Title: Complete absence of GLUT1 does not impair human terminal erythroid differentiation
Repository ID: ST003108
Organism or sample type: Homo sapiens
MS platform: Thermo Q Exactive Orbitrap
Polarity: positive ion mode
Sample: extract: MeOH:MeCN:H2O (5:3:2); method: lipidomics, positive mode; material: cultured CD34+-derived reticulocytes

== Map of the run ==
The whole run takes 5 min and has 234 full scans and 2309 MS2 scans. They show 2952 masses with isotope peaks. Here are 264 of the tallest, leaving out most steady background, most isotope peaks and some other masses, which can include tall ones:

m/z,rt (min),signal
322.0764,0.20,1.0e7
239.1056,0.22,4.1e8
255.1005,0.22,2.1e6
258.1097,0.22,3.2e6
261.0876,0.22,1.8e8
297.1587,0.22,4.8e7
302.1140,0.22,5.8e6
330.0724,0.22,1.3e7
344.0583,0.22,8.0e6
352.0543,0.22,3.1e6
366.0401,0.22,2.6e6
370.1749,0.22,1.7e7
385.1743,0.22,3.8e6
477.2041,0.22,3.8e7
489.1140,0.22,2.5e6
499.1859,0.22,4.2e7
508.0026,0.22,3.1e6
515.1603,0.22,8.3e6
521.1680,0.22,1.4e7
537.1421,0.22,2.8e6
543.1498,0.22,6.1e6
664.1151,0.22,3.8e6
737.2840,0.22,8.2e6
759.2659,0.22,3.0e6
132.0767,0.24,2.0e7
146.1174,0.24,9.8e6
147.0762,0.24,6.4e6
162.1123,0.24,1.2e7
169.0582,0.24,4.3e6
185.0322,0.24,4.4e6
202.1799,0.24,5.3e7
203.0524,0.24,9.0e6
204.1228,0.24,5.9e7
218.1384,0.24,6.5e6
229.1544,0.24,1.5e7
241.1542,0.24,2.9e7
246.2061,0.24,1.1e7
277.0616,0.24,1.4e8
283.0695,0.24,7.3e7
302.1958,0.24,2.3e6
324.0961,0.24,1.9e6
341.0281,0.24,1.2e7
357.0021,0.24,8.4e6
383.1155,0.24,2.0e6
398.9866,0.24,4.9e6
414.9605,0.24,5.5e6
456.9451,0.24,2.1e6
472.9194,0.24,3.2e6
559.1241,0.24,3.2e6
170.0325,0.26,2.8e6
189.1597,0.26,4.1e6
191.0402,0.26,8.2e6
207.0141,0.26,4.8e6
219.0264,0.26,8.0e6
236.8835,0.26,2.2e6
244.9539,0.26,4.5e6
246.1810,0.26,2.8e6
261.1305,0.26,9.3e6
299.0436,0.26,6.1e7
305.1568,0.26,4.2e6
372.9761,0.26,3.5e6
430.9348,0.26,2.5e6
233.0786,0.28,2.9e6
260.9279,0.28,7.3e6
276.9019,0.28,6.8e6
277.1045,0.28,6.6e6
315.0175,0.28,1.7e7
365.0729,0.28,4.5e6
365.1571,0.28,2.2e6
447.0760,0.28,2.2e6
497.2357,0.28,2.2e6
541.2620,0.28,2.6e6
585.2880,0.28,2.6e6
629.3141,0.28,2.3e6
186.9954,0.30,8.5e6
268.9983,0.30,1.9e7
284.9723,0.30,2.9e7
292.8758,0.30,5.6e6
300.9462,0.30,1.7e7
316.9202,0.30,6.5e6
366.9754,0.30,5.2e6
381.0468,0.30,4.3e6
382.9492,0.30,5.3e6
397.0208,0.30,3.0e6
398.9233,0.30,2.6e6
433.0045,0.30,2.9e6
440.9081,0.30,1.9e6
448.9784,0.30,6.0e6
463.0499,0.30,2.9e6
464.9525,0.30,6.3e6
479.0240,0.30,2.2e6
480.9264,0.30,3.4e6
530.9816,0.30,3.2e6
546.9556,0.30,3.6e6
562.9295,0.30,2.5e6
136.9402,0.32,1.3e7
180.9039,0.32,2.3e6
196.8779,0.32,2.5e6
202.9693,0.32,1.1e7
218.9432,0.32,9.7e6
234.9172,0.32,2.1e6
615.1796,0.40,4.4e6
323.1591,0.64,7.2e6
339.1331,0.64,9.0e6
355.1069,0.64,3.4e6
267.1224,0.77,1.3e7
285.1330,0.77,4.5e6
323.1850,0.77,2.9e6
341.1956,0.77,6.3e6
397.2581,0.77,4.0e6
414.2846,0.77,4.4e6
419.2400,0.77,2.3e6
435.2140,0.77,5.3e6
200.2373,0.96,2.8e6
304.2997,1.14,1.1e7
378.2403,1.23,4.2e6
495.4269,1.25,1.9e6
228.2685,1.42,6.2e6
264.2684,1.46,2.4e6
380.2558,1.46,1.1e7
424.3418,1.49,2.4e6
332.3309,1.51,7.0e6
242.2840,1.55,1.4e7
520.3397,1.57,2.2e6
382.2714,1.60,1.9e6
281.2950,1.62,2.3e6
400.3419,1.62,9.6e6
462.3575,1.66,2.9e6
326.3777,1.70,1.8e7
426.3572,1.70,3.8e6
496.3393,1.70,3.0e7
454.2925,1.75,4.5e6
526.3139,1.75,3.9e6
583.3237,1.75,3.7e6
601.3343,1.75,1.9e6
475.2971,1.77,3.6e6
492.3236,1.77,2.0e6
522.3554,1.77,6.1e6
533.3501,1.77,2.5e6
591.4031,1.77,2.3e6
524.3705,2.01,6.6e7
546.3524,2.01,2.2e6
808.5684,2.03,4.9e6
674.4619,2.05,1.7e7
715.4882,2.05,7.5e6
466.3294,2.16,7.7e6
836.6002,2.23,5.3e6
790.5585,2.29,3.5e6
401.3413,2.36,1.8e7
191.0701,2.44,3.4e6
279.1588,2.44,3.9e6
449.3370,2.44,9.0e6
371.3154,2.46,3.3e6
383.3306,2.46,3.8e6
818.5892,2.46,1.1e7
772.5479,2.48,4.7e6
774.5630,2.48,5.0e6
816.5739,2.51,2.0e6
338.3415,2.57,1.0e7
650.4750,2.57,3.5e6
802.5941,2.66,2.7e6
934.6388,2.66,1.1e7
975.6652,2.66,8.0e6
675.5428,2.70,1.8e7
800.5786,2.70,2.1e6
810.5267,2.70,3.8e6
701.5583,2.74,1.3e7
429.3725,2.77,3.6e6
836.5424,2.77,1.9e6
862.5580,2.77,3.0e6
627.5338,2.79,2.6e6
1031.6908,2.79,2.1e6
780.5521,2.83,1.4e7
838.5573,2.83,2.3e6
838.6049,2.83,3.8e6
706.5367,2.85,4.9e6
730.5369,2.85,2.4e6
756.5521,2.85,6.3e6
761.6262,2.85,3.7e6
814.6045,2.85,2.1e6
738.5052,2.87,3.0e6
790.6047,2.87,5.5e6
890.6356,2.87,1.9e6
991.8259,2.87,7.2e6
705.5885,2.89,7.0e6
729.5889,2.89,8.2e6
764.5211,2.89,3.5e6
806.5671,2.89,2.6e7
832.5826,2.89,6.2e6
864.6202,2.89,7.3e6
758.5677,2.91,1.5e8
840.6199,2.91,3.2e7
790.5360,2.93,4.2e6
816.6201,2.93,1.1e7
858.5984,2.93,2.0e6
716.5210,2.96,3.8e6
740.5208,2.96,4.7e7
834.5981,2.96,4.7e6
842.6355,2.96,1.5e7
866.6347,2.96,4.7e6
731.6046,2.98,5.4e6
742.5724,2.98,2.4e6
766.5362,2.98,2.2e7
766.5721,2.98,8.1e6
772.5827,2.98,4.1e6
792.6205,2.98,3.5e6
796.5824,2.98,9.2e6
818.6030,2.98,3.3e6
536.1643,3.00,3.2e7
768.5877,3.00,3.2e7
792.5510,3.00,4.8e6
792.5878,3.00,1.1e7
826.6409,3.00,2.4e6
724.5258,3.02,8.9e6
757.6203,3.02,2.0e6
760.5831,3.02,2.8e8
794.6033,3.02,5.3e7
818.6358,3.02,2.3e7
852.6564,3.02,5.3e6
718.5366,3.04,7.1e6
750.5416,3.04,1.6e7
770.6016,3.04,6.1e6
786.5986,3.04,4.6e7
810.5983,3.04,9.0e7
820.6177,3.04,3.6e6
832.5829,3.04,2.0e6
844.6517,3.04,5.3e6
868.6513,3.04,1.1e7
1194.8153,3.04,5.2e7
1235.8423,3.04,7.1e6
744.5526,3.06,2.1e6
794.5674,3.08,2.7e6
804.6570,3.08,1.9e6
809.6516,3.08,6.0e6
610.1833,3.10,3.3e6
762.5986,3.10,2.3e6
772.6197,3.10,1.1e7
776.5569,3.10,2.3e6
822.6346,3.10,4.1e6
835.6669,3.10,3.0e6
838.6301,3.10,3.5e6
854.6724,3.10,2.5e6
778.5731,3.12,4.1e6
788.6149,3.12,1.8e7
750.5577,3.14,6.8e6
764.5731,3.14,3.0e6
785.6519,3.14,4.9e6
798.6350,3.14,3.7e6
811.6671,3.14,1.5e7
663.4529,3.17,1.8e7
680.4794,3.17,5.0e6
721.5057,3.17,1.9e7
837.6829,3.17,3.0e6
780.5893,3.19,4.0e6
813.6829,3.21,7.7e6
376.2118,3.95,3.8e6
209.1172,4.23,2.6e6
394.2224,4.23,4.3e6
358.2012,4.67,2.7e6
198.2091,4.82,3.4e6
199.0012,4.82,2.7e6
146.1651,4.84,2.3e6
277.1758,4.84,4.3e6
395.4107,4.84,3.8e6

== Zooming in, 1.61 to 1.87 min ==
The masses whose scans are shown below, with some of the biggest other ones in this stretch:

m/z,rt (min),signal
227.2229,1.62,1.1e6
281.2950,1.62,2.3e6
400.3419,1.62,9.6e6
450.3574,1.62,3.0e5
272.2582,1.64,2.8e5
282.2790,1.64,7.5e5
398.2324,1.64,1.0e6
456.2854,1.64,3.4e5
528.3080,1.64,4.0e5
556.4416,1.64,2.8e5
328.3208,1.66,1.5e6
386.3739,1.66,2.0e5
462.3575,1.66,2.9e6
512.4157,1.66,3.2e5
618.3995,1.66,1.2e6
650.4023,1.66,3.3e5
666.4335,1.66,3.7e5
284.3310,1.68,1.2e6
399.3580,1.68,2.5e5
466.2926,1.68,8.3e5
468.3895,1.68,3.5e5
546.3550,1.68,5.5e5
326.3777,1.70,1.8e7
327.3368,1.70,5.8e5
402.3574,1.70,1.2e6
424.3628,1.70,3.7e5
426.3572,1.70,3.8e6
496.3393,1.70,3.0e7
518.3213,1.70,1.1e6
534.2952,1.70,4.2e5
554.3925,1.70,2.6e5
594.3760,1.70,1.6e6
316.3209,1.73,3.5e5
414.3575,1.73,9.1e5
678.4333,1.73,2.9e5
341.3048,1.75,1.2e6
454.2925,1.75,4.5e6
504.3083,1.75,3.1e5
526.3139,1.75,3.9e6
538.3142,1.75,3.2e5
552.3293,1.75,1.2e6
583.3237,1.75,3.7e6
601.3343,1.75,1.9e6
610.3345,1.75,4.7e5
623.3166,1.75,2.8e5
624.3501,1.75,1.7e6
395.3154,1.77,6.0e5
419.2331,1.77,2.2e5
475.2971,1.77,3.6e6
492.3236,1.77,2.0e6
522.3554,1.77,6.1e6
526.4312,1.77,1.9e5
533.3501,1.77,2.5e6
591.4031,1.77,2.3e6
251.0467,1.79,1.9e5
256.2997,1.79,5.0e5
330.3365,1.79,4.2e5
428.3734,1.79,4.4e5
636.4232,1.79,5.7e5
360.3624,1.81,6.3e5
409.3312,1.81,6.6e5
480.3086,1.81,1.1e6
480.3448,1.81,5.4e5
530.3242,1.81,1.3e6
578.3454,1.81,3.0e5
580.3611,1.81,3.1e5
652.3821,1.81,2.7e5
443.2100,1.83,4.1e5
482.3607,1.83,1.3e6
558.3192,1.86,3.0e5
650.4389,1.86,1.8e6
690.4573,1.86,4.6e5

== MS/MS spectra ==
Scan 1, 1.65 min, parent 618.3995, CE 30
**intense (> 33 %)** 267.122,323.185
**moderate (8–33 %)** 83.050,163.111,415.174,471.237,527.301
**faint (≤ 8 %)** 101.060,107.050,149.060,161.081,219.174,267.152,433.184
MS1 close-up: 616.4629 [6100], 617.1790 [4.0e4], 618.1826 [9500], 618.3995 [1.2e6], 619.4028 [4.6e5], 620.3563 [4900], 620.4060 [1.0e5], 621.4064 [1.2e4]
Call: Ion C35H56NO8+, likely [M+NH4]+ of C35H52O8; structure open.

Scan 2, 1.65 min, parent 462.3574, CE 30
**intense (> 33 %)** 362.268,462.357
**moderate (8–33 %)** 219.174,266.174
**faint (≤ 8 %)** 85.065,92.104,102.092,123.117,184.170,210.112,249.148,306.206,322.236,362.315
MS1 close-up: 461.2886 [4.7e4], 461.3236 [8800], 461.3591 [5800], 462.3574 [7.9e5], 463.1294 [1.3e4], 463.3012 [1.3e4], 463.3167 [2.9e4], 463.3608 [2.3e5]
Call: Composition C28H48NO4+; not identified further. A better scan would help confirm this.

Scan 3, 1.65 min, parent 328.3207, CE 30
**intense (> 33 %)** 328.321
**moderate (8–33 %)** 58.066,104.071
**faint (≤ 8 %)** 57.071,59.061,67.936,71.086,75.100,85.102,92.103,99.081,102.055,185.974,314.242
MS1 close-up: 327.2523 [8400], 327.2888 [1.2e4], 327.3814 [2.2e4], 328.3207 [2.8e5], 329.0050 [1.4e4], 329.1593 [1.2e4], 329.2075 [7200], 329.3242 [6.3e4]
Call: Likely carboxymethyl-hexadecyl-dimethylazanium, CCCCCCCCCCCCCCCC[N+](C)(C)CC(=O)[O-] or a close isomer (C20H41NO2, [M+H]+). Class: Carboxylic acids and derivatives.
Fragment ions: m/z 328.321 C20H42NO2+ (precursor) | m/z 104.071 C4H10NO2+ | m/z 85.102 C6H13+ | m/z 71.086 C5H11+ | m/z 58.066 C3H8N+ | m/z 57.071 C4H9+

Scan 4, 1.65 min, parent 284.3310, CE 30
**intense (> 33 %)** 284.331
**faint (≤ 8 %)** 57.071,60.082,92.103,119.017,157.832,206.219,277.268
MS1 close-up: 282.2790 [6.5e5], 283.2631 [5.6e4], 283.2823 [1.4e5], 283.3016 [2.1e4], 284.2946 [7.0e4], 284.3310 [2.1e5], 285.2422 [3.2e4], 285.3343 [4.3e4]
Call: Composition C19H42N+; not identified further.

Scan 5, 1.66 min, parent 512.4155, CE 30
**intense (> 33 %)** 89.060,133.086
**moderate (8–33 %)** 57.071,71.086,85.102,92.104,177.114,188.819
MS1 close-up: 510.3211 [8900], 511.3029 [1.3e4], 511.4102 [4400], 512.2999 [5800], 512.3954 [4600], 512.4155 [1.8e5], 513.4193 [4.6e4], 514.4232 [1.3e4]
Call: Tentatively Dodecylheptaglycol, CCCCCCCCCCCCOCCOCCOCCOCCOCCOCCOCCO or a related isomer (C26H54O8, [M+NH4]+).
Fragment ions: m/z 177.114 C8H17O4+ | m/z 133.086 C6H13O3+ | m/z 89.060 C4H9O2+ | m/z 85.102 C6H13+ | m/z 71.086 C5H11+ | m/z 57.071 C4H9+

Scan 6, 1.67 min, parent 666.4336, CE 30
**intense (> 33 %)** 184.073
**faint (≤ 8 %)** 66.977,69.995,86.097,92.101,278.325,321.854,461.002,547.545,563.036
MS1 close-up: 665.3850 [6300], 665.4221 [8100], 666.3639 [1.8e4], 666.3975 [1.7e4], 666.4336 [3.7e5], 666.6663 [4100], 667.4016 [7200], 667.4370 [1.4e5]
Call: A weak lead: PC 25:1;O2, C33H64NO10P, [M+H]+. A better scan would help confirm this.
Fragment ions: m/z 184.073 C5H15NO4P+ | m/z 86.097 C5H12N+

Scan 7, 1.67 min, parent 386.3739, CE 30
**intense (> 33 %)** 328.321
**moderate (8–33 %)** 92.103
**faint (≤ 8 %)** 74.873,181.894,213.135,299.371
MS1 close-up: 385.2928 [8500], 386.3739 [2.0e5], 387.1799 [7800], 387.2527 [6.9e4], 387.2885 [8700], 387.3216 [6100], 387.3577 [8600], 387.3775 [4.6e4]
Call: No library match. Formula candidates: C22H48N3O2+ 0.28.

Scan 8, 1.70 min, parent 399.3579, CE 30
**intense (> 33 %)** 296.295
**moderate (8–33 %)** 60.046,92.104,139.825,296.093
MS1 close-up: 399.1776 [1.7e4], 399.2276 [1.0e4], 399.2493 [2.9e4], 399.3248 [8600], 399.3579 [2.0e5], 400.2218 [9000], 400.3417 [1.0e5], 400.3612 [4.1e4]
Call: Tentatively pendecamaine, CCCCCCCCCCCCCCCC(=O)NCCC[N+](C)(C)CC(=O)[O-] or a related isomer (C23H46N2O3, [M+H]+). Class: Carboxylic acids and derivatives.
Fragment ions: m/z 296.295 C19H38NO+

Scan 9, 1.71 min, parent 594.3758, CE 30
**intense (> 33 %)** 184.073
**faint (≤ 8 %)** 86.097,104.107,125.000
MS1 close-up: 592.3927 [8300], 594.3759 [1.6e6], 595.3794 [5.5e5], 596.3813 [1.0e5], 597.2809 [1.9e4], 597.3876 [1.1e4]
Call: A weak lead: PC 21:1;O, C29H56NO9P, [M+H]+.
Fragment ions: m/z 184.073 C5H15NO4P+ | m/z 86.097 C5H12N+

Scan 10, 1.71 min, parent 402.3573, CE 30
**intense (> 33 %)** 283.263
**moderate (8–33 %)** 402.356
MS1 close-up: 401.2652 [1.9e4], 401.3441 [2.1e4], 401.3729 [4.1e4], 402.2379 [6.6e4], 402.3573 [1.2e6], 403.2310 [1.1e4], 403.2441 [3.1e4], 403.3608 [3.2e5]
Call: Best ion formula, uncertain: C23H48NO4+.

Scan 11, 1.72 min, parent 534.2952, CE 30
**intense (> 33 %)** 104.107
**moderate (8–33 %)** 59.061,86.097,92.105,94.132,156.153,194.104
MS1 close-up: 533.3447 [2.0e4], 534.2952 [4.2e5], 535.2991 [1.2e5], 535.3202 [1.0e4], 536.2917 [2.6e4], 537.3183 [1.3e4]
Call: A weak lead: LPC 16:0, C24H50NO7P, [M+K]+. Another ion of the same compound would help confirm this.
Fragment ions: m/z 104.107 C5H14NO+ | m/z 86.097 C5H12N+

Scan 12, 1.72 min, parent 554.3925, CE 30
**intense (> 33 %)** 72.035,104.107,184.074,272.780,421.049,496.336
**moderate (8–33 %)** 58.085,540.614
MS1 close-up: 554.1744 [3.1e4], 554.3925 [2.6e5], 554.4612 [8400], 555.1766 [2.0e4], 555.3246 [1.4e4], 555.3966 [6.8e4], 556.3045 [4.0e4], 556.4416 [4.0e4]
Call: Best ion formula, uncertain: C26H57N3O7P+. A better scan would help confirm this.

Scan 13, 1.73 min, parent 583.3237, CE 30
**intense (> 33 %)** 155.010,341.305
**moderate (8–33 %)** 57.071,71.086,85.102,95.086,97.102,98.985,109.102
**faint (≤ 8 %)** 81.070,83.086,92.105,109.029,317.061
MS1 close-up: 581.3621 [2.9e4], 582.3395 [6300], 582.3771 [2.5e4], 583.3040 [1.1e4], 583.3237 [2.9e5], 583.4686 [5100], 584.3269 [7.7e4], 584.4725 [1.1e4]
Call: Probably LPI 18:0, C27H53O12P, as [M+H-H2O]+.
Fragment ions: m/z 341.305 C21H41O3+ | m/z 155.010 C3H8O5P+ | m/z 109.102 C8H13+ | m/z 109.029 C6H5O2+ | m/z 98.985 H4O4P+ | m/z 97.102 C7H13+ | m/z 95.086 C7H11+ | m/z 85.102 C6H13+ | m/z 83.086 C6H11+ | m/z 81.070 C6H9+ | m/z 71.086 C5H11+ | m/z 57.071 C4H9+

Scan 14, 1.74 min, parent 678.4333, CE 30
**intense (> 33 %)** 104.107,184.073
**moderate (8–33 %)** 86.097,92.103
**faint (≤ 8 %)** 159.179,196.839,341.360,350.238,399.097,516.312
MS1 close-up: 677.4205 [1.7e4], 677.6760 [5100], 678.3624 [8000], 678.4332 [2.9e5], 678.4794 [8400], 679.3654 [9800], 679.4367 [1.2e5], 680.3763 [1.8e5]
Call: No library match. Formula candidates: C34H65NO10P+ 0.60. The first would be C34H64NO10P as [M+H]+. Assuming C34H65NO10P+: fragment formulas: 516.312 C26H47NO7P+, 184.073 C5H15NO4P+, 104.107 C5H14NO+, 86.097 C5H12N+.

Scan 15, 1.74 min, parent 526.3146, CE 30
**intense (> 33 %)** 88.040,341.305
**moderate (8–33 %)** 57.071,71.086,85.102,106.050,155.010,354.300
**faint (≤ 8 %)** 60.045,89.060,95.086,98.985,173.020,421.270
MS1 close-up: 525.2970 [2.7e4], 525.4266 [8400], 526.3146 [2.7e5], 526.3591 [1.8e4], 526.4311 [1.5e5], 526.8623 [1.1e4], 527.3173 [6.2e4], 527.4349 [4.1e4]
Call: Composition C24H49NO9P+; not identified further. Class: Glycerophospholipids.
Fragment ions: m/z 155.010 C3H8O5P+ | m/z 106.050 C3H8NO3+ | m/z 98.985 H4O4P+ | m/z 95.086 C7H11+ | m/z 89.060 C4H9O2+ | m/z 88.040 C3H6NO2+ | m/z 85.102 C6H13+ | m/z 71.086 C5H11+ | m/z 60.045 C2H6NO+ | m/z 57.071 C4H9+

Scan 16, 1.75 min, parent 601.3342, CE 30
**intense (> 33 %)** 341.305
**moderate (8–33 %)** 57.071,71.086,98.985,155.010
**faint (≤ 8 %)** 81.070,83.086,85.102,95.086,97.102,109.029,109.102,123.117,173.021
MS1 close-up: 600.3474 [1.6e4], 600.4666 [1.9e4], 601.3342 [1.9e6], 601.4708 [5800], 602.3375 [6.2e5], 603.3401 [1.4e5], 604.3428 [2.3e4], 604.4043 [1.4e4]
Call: Appears at about the same time as scan 13, and together they fit one molecule, C27H53O12P, as [M+H-H2O]+ there and [M+H]+ here. So this ion is probably C27H54O12P+.

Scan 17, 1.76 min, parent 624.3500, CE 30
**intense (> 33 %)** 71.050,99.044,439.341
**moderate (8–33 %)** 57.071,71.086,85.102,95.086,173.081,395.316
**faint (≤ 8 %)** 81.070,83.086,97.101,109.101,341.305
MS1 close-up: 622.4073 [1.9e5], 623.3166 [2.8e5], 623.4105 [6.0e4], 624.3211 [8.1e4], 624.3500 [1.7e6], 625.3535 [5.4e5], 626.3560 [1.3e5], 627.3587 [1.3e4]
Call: Composition C29H55NO11P+; not identified further. Class: Glycerophospholipids.
Fragment ions: m/z 395.316 C24H43O4+ | m/z 341.305 C21H41O3+ | m/z 173.081 C8H13O4+ | m/z 109.101 C8H13+ | m/z 99.044 C5H7O2+ | m/z 97.101 C7H13+ | m/z 95.086 C7H11+ | m/z 85.102 C6H13+ | m/z 83.086 C6H11+ | m/z 81.070 C6H9+ | m/z 71.086 C5H11+ | m/z 71.050 C4H7O+ | m/z 57.071 C4H9+

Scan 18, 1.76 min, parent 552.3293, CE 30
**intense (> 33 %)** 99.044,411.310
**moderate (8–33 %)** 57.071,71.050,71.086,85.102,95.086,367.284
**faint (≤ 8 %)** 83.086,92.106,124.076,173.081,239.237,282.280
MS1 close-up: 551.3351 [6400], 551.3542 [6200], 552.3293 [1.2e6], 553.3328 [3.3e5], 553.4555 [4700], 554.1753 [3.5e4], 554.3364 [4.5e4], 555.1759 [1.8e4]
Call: Composition C26H51NO9P+; not identified further.

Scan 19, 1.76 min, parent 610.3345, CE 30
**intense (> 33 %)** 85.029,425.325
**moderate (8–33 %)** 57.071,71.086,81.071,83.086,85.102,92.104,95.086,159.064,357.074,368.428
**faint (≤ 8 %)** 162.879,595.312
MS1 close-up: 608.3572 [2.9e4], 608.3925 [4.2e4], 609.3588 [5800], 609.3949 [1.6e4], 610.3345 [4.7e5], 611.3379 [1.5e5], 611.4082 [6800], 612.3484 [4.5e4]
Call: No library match. No confident formula. Low-mass fragments fit 95.086 C7H11+, 85.102 C6H13+, 85.029 C4H5O2+, 83.086 C6H11+, 71.086 C5H11+.

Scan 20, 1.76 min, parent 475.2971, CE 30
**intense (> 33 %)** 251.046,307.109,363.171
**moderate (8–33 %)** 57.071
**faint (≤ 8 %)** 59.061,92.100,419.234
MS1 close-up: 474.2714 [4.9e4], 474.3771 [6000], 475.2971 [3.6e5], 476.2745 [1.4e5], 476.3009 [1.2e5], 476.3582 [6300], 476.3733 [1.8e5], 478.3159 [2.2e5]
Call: Composition C28H44O4P+; not identified further.

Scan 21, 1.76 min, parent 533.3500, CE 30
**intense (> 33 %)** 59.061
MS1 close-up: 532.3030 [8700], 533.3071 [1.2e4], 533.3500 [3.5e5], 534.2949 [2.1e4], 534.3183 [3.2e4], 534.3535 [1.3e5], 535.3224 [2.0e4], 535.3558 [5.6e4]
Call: Best ion formula, uncertain: C30H50N2O4P+. Another ion of the same compound would help confirm this.
Fragment ions: m/z 59.061 C2H7N2+

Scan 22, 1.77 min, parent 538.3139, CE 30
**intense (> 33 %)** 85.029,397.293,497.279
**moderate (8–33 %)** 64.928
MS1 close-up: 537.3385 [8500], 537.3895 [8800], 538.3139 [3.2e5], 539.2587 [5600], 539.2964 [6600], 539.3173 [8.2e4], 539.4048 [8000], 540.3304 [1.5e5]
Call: Best ion formula, uncertain: C25H49NO9P+. A better scan would help confirm this.

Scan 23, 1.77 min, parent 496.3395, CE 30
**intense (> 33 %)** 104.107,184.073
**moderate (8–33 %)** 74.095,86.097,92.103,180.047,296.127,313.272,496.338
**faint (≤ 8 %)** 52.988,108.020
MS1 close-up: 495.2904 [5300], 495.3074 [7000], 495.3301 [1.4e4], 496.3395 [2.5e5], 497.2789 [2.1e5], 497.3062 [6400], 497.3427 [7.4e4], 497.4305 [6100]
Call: Appears at about the same time as scan 11, and the two masses fit one molecule, C24H50NO7P, as [M+K]+ there and [M+H]+ here. LPC 16:0, C24H50NO7P, [M+H]+; lysophosphatidylcholine by its class-specific fragments.
Fragment ions: m/z 496.338 C24H51NO7P+ (precursor) | m/z 296.127 C11H23NO6P+ | m/z 184.073 C5H15NO4P+ | m/z 104.107 C5H14NO+ | m/z 86.097 C5H12N+

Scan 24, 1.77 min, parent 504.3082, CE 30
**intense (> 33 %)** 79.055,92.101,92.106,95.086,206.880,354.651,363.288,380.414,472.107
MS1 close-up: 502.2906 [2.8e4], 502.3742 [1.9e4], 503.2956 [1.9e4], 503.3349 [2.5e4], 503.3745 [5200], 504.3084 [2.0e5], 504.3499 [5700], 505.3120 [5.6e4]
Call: Best ion formula, uncertain: C25H47NO7P+. Some main peaks are unassigned, so the spectrum may be mixed.

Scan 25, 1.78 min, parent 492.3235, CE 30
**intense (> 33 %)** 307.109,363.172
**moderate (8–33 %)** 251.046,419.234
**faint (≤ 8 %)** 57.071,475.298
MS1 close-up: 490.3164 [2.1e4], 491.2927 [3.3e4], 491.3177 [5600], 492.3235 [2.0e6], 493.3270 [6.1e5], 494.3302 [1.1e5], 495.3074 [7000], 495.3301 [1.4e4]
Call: Composition C28H47NO4P+; not identified further.

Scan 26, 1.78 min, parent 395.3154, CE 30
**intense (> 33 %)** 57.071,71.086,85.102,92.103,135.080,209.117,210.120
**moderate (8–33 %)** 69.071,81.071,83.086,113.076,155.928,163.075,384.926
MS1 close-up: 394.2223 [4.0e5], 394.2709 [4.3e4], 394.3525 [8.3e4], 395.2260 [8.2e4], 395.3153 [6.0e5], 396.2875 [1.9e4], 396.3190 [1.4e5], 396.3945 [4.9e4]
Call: Best ion formula, uncertain: C24H43O4+.
Fragment ions: m/z 209.117 C12H17O3+ | m/z 163.075 C10H11O2+ | m/z 135.080 C9H11O+ | m/z 85.102 C6H13+ | m/z 83.086 C6H11+ | m/z 81.071 C6H9+ | m/z 71.086 C5H11+ | m/z 69.071 C5H9+ | m/z 57.071 C4H9+

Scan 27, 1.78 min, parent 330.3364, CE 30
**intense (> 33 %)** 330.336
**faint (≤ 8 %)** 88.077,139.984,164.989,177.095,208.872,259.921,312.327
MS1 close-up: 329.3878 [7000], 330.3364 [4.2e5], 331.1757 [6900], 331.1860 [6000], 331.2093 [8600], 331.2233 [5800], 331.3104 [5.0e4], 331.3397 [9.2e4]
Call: Composition C20H44NO2+; not identified further.

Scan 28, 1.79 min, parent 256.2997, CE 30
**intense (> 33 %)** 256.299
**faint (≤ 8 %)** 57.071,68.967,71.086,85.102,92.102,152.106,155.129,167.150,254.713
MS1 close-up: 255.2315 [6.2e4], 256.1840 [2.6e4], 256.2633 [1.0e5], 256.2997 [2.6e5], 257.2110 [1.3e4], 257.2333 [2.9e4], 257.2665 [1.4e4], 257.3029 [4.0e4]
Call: Composition C17H38N+; not identified further.

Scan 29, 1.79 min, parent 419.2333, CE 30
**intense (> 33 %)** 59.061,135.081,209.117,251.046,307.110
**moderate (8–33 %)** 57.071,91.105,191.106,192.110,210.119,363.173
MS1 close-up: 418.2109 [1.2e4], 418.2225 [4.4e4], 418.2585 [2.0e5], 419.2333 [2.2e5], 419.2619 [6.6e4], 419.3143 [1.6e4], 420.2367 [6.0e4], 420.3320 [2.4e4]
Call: Composition C24H36O4P+; not identified further. Possibly formed in the source.

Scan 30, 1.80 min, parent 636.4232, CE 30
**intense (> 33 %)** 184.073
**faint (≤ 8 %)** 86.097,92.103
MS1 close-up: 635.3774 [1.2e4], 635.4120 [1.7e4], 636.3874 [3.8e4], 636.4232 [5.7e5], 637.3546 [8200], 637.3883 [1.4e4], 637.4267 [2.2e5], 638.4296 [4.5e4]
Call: Ion C32H63NO9P+, likely [M+H]+ of C32H62NO9P; structure open. Class: Glycerophospholipids.
Fragment ions: m/z 184.073 C5H15NO4P+ | m/z 86.097 C5H12N+

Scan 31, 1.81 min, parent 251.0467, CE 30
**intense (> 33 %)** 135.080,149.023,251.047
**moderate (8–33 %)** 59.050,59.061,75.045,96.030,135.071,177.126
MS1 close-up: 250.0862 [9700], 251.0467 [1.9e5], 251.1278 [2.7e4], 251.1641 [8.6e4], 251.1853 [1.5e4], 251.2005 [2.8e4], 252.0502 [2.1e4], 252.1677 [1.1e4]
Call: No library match. Formula candidates: C12H12O4P+ 0.88. The first would be C12H11O4P as [M+H]+. Assuming C12H12O4P+: assigned ions: 135.080 C9H11O+, 59.050 C3H7O+. The spectrum may be mixed.

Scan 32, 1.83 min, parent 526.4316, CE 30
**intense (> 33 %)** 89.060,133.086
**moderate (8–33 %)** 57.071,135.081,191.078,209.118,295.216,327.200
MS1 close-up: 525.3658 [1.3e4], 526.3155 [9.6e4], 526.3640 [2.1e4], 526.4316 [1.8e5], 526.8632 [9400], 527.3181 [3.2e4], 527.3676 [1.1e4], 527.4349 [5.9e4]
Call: Ion C27H60NO8+, likely [M+NH4]+ of C27H56O8; structure open. Class: Organooxygen compounds. A better scan would help confirm this.
Fragment ions: m/z 209.118 C12H17O3+ | m/z 135.081 C9H11O+ | m/z 57.071 C4H9+
Possible structures for C27H56O8 [M+NH4]+ (probability): CCCCCCCCCCCCCOCCOCCOCCOCCOCCOCCOCCO (0.29) | CC(C)CCCCCCCCCCOCCOCCOCCOCCOCCOCCOCCO (0.07) | not listed (0.64)

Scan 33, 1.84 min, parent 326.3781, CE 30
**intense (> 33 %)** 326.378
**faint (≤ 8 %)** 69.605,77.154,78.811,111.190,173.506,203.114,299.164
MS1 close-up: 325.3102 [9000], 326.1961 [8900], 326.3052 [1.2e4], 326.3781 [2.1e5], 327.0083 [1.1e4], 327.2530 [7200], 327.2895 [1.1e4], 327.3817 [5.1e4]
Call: Composition C22H48N+; not identified further. A better scan would help confirm this.

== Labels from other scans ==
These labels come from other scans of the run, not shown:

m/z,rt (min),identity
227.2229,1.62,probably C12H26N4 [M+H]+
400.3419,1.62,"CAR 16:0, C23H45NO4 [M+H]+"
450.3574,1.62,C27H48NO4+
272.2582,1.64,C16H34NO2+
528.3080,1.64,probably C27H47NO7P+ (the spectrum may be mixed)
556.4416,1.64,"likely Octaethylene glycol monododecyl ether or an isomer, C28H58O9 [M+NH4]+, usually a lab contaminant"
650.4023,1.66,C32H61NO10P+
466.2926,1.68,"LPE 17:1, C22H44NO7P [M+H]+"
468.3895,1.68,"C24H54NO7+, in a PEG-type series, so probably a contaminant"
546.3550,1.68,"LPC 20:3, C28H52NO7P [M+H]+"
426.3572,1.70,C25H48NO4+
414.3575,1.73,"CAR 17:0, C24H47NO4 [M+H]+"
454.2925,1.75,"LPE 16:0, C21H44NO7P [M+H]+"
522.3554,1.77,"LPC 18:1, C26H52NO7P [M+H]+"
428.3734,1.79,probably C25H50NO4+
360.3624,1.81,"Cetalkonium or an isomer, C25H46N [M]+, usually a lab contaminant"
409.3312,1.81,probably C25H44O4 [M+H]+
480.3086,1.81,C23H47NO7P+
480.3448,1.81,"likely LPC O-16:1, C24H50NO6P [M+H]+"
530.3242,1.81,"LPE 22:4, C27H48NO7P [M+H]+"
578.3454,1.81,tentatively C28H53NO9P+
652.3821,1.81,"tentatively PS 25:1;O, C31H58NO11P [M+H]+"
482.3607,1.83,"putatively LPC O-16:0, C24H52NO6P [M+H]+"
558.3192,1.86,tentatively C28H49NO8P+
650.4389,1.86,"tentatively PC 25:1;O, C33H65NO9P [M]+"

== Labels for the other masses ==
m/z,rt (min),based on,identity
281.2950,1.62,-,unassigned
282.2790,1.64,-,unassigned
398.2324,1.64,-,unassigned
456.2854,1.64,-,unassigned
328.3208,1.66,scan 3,"likely carboxymethyl-hexadecyl-dimethylazanium or an isomer, C20H41NO2 [M+H]+, usually a lab contaminant"
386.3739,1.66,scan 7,unassigned
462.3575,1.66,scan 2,probably C28H48NO4+
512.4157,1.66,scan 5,"tentatively Dodecylheptaglycol or an isomer, C26H54O8 [M+NH4]+, usually a lab contaminant"
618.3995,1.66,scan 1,probably C35H52O8 [M+NH4]+
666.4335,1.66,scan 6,"tentatively PC 25:1;O2, C33H64NO10P [M+H]+"
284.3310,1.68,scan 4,probably C19H42N+
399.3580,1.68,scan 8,"tentatively pendecamaine or an isomer, C23H46N2O3 [M+H]+, usually a lab contaminant"
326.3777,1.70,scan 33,probably C22H48N+
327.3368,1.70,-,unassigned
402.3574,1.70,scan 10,tentatively C23H48NO4+
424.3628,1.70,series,"probably an ethoxylated polymer, one of a series with steps of C2H4O"
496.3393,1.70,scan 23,"LPC 16:0, C24H50NO7P [M+H]+"
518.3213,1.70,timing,probably [M+Na]+ of the molecule that gives 496.3393 (LPC 16:0)
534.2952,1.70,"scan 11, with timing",probably [M+K]+ of the molecule that gives 496.3393 (LPC 16:0)
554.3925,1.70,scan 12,tentatively C26H57N3O7P+
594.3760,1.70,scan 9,"tentatively PC 21:1;O, C29H56NO9P [M+H]+"
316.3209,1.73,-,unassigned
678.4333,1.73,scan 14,unassigned
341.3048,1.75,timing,probably an in-source fragment of the molecule that gives 583.3237 (likely LPI 18:0)
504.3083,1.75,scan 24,tentatively C25H47NO7P+ (the spectrum may be mixed)
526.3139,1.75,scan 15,C24H49NO9P+
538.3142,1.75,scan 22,tentatively C25H49NO9P+
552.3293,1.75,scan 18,probably C26H51NO9P+
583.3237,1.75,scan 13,"likely LPI 18:0, C27H53O12P [M+H-H2O]+"
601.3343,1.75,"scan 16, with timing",probably [M+H]+ of the molecule that gives 583.3237 (likely LPI 18:0)
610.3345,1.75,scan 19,unassigned
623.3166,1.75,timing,probably [M+Na]+ of the molecule that gives 583.3237 (likely LPI 18:0)
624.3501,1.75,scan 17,C29H55NO11P+
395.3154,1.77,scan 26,tentatively C24H43O4+
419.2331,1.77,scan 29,probably C24H36O4P+
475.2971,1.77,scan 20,probably C28H44O4P+
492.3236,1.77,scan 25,probably C28H47NO4P+
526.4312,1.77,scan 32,probably C27H56O8 [M+NH4]+
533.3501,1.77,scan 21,tentatively C30H50N2O4P+
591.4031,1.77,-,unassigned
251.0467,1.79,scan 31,unassigned
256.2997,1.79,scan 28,probably C17H38N+
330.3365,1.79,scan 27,probably C20H44NO2+
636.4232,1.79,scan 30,probably C32H62NO9P [M+H]+
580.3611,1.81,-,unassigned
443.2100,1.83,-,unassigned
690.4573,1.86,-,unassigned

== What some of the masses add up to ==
- At 1.70 min, 3 masses probably come from one molecule, LPC 16:0 (C24H50NO7P): 496.3393 [M+H]+, 518.3213 [M+Na]+ and 534.2952 [M+K]+.
- At 1.75 min, 4 masses probably come from one molecule, likely LPI 18:0 (C27H53O12P): 583.3237 [M+H-H2O]+, 601.3343 [M+H]+, 623.3166 [M+Na]+ and 341.3048 fragment.